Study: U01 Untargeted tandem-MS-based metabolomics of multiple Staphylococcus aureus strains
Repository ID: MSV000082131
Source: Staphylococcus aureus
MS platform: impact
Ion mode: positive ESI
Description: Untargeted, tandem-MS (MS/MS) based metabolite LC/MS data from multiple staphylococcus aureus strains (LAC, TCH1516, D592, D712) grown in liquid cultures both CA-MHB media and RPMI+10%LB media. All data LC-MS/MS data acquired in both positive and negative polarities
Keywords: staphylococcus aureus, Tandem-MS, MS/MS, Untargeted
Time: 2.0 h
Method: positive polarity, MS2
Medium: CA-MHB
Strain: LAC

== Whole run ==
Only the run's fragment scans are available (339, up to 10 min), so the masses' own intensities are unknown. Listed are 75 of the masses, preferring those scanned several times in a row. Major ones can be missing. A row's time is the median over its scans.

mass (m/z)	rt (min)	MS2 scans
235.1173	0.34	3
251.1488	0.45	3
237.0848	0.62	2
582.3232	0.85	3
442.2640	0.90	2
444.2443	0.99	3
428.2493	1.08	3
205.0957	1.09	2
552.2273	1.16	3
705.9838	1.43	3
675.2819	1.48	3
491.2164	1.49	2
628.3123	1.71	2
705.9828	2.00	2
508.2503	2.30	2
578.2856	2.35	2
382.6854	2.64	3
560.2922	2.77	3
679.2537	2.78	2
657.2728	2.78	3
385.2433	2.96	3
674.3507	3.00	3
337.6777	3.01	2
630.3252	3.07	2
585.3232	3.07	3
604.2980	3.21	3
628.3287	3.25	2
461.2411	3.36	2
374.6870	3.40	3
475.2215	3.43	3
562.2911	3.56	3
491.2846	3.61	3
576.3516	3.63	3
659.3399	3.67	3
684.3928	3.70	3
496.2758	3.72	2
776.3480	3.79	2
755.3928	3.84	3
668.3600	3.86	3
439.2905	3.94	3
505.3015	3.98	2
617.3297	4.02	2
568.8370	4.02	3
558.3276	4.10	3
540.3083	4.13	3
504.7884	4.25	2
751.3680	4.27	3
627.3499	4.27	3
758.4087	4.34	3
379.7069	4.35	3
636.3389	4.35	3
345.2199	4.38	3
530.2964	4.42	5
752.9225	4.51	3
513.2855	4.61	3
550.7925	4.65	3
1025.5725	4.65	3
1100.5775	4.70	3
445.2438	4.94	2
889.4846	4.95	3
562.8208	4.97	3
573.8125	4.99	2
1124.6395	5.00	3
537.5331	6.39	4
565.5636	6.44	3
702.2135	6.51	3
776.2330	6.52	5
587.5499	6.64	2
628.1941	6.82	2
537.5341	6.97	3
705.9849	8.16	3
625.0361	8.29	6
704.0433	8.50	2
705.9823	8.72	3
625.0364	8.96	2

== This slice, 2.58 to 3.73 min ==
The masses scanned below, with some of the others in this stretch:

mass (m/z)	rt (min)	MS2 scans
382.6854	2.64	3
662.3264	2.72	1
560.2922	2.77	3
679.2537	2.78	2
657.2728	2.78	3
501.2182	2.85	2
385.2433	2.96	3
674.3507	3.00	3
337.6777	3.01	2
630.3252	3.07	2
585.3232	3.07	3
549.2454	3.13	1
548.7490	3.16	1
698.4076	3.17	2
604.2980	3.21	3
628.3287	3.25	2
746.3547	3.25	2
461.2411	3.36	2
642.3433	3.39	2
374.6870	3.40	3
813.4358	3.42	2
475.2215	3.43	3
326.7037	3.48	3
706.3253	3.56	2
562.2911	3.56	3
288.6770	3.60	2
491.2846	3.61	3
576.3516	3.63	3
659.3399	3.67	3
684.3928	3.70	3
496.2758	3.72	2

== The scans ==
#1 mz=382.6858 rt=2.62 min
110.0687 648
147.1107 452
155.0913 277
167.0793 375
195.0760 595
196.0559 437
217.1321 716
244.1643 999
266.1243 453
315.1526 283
Fragments with one fitting formula: 147.1107 C6H15N2O2+.

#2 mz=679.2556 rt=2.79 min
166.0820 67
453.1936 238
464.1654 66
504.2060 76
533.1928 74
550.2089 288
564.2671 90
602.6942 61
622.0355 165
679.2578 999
C27H40N6NaO13+; most likely C27H40N6O13 as [M+Na]+. No structure assigned. Another ion of the same compound would help confirm this. Estimated probability 0.88.
Peak assignments: 679.2578 = C27H40N6NaO13+ (precursor); 564.2671 = C26H38N5O9+; 550.2089 = C22H33N5NaO10+

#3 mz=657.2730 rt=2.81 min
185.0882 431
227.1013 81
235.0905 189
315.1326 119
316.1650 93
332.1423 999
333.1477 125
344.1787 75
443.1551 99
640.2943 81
Appears at about the same time as scan 2, and together they fit one molecule, C27H40N6O13, as [M+Na]+ there and [M+H]+ here. That would make the ion C27H41N6O13+.
Structure candidates for C27H40N6O13 [M+H]+, most likely first: CC(C)C(NC(=O)C(CC(=O)O)NC(=O)C1CCC(=O)N1)C(=O)N1CCCC1C(=O)NC(CO)C(=O)NC(CCC(=O)O)C(=O)O (in silico): 0.18; none of these: 0.82
Peak assignments: 316.1650 = C17H22N3O3+; 235.0905 = C8H15N2O6+

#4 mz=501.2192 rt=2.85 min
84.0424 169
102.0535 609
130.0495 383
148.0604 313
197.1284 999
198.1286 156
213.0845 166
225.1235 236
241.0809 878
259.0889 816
C21H33N4O10+; most likely C21H32N4O10 as [M+H]+. No structure assigned. Estimated probability 0.86. Class: Polypeptides.
Structure candidates for C21H32N4O10 [M+H]+, most likely first: CC(C)CC(NC(=O)C1CCC(=O)N1)C(=O)NC(CCC(=O)O)C(=O)NC(CCC(=O)O)C(=O)O (in silico): 0.08; CCC(C)C(NC(=O)C1CCC(=O)N1)C(=O)NC(CCC(=O)O)C(=O)NC(CCC(=O)O)C(=O)O (in silico): 0.07; none of these: 0.85
Peak assignments: 241.0809 = C10H13N2O5+; 225.1235 = C11H17N2O3+; 213.0845 = C9H13N2O4+; 197.1284 = C10H17N2O2+; 148.0604 = C5H10NO4+; 130.0495 = C5H8NO3+; 102.0535 = C4H8NO2+

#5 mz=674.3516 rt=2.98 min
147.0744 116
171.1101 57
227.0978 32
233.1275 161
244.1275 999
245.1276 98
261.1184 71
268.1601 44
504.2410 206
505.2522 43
[M+H]+ of C32H47N7O9; a weak lead is CC(N)C(=O)NC(C(=O)N1CCCC1C(=O)NC(Cc1ccc(O)cc1)C(=O)N1CCCC1C(=O)NC(CCC(N)=O)C(=O)O)C(C)C or something close to it. Estimated probability 0.50.
Peak assignments: 268.1601 = C8H22N5O5+; 261.1184 = C9H17N4O5+; 245.1276 = C14H17N2O2+; 233.1275 = C13H17N2O2+

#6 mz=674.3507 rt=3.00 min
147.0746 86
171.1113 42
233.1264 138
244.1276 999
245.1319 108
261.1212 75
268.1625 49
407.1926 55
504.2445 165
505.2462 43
[M+H]+ of C32H47N7O9; a weak lead is CC(N)C(=O)NC(C(=O)N1CCCC1C(=O)NC(Cc1ccc(O)cc1)C(=O)N1CCCC1C(=O)NC(CCC(N)=O)C(=O)O)C(C)C or something close to it. Estimated probability 0.51.
Peak assignments: 261.1212 = C14H17N2O3+; 233.1264 = C13H17N2O2+; 171.1113 = C8H15N2O2+

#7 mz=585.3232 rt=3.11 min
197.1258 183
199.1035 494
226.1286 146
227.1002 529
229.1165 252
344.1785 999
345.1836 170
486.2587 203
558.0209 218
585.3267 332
C26H45N6O9+; most likely C26H44N6O9 as [M+H]+. No structure assigned. This scan alone may not settle the call. Estimated probability 0.93.
Peak assignments: 585.3267 = C26H45N6O9+ (precursor); 199.1035 = C4H15N4O5+

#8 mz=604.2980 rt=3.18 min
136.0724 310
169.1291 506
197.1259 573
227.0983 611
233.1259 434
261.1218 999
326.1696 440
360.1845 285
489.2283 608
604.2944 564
[M+H]+ of C29H41N5O9; probably beta-casochemotide-1, CC(C)C(NC(=O)C1CCCN1C(=O)C(N)Cc1ccc(O)cc1)C(=O)NC(CCC(=O)O)C(=O)N1CCCC1C(=O)O or a near isomer. Estimated probability 0.71. Class: Polypeptides.
Peak assignments: 604.2944 = C29H42N5O9+ (precursor); 489.2283 = C24H33N4O7+; 360.1845 = C14H26N5O6+; 326.1696 = C15H24N3O5+; 261.1218 = C14H17N2O3+; 227.0983 = C5H15N4O6+

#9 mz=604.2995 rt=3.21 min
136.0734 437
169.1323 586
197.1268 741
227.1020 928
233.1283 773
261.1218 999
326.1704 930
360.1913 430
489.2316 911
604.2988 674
[M+H]+ of C29H41N5O9; probably beta-casochemotide-1, CC(C)C(NC(=O)C1CCCN1C(=O)C(N)Cc1ccc(O)cc1)C(=O)NC(CCC(=O)O)C(=O)N1CCCC1C(=O)O or a near isomer. Estimated probability 0.74.
Peak assignments: 604.2988 = C29H42N5O9+ (precursor); 489.2316 = C24H33N4O7+; 326.1704 = C15H24N3O5+; 261.1218 = C14H17N2O3+; 233.1283 = C13H17N2O2+; 227.1020 = C10H15N2O4+; 197.1268 = C10H17N2O2+; 169.1323 = C9H17N2O+

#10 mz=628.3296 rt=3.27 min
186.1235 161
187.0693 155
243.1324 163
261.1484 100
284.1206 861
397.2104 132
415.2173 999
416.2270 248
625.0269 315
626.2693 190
C27H46N7O10+; most likely C27H45N7O10 as [M+H]+. No structure assigned. This scan alone may not settle the call. Estimated probability 0.90.
Peak assignments: 261.1484 = C16H21O3+; 187.0693 = C7H11N2O4+; 186.1235 = C8H16N3O2+

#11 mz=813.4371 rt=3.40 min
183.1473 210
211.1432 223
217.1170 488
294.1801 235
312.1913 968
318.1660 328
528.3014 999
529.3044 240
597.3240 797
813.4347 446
C36H61N8O13+; most likely C36H60N8O13 as [M+H]+. No structure assigned. Estimated probability 0.81.
Peak assignments: 813.4347 = C36H61N8O13+ (precursor); 294.1801 = C15H24N3O3+; 211.1432 = C11H19N2O2+; 183.1473 = C10H19N2O+

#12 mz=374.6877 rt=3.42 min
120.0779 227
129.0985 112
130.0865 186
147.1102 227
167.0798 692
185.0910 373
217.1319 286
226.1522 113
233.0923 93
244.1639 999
Fragments with one fitting formula: 130.0865 C6H12NO2+.

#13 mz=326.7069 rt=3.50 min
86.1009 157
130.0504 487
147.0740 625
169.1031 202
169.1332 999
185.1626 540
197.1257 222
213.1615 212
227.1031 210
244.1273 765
No annotation.

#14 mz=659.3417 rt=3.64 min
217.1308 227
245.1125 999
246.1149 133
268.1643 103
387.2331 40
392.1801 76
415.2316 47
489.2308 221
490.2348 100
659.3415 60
[M+H]+ of C32H46N6O9; probably CC(NC(=O)C(N)C(C)C)C(=O)N1CCCC1C(=O)NC(Cc1ccccc1)C(=O)N1CCCC1C(=O)NC(CCC(=O)O)C(=O)O or a near isomer. Estimated probability 0.80. Class: Carboxylic acids and derivatives.
Peak assignments: 659.3415 = C32H47N6O9+ (precursor); 392.1801 = C19H26N3O6+; 268.1643 = C13H22N3O3+

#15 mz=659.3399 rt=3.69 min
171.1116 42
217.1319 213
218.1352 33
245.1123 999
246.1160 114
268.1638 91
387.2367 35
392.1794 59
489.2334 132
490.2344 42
[M+H]+ of C32H46N6O9; probably CC(NC(=O)C(N)C(C)C)C(=O)N1CCCC1C(=O)NC(Cc1ccccc1)C(=O)N1CCCC1C(=O)NC(CCC(=O)O)C(=O)O or a near isomer. Estimated probability 0.80. Class: Carboxylic acids and derivatives.
Peak assignments: 392.1794 = C19H26N3O6+; 268.1638 = C13H22N3O3+; 217.1319 = C13H17N2O+; 171.1116 = C8H15N2O2+

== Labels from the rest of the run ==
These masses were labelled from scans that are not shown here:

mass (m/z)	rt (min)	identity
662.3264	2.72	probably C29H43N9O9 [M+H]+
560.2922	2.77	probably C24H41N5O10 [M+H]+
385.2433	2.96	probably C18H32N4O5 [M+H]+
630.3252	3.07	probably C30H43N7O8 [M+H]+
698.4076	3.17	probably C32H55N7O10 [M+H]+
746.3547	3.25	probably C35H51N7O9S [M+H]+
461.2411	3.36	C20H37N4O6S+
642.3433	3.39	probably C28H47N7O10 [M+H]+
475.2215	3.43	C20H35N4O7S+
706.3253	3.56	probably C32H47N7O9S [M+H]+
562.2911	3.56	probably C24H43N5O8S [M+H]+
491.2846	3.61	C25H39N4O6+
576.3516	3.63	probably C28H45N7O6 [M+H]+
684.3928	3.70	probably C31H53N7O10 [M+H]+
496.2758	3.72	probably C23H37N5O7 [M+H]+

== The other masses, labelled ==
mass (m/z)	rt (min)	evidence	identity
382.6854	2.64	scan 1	no label
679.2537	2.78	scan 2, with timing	probably [M+Na]+ of the molecule that gives 657.2728 (C27H40N6O13)
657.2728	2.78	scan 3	probably C27H40N6O13 [M+H]+
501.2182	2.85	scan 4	probably C21H32N4O10 [M+H]+
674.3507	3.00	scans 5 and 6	tentatively CC(N)C(=O)NC(C(=O)N1CCCC1C(=O)NC(Cc1ccc(O)cc1)C(=O)N1CCCC1C(=O)NC(CCC(N)=O)C(=O)O)C(C)C or an isomer, C32H47N7O9 [M+H]+
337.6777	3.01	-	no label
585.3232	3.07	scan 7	probably C26H44N6O9 [M+H]+
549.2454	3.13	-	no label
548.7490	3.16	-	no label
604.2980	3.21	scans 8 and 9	likely beta-casochemotide-1 or an isomer, C29H41N5O9 [M+H]+
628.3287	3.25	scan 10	probably C27H45N7O10 [M+H]+
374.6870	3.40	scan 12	no label
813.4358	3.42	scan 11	probably C36H60N8O13 [M+H]+
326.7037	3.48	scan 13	no label
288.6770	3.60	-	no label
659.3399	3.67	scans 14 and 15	likely CC(NC(=O)C(N)C(C)C)C(=O)N1CCCC1C(=O)NC(Cc1ccccc1)C(=O)N1CCCC1C(=O)NC(CCC(=O)O)C(=O)O or an isomer, C32H46N6O9 [M+H]+

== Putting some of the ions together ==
- At 2.78 min, 2 masses probably come from one molecule, C27H40N6O13: 657.2728 [M+H]+ and 679.2537 [M+Na]+.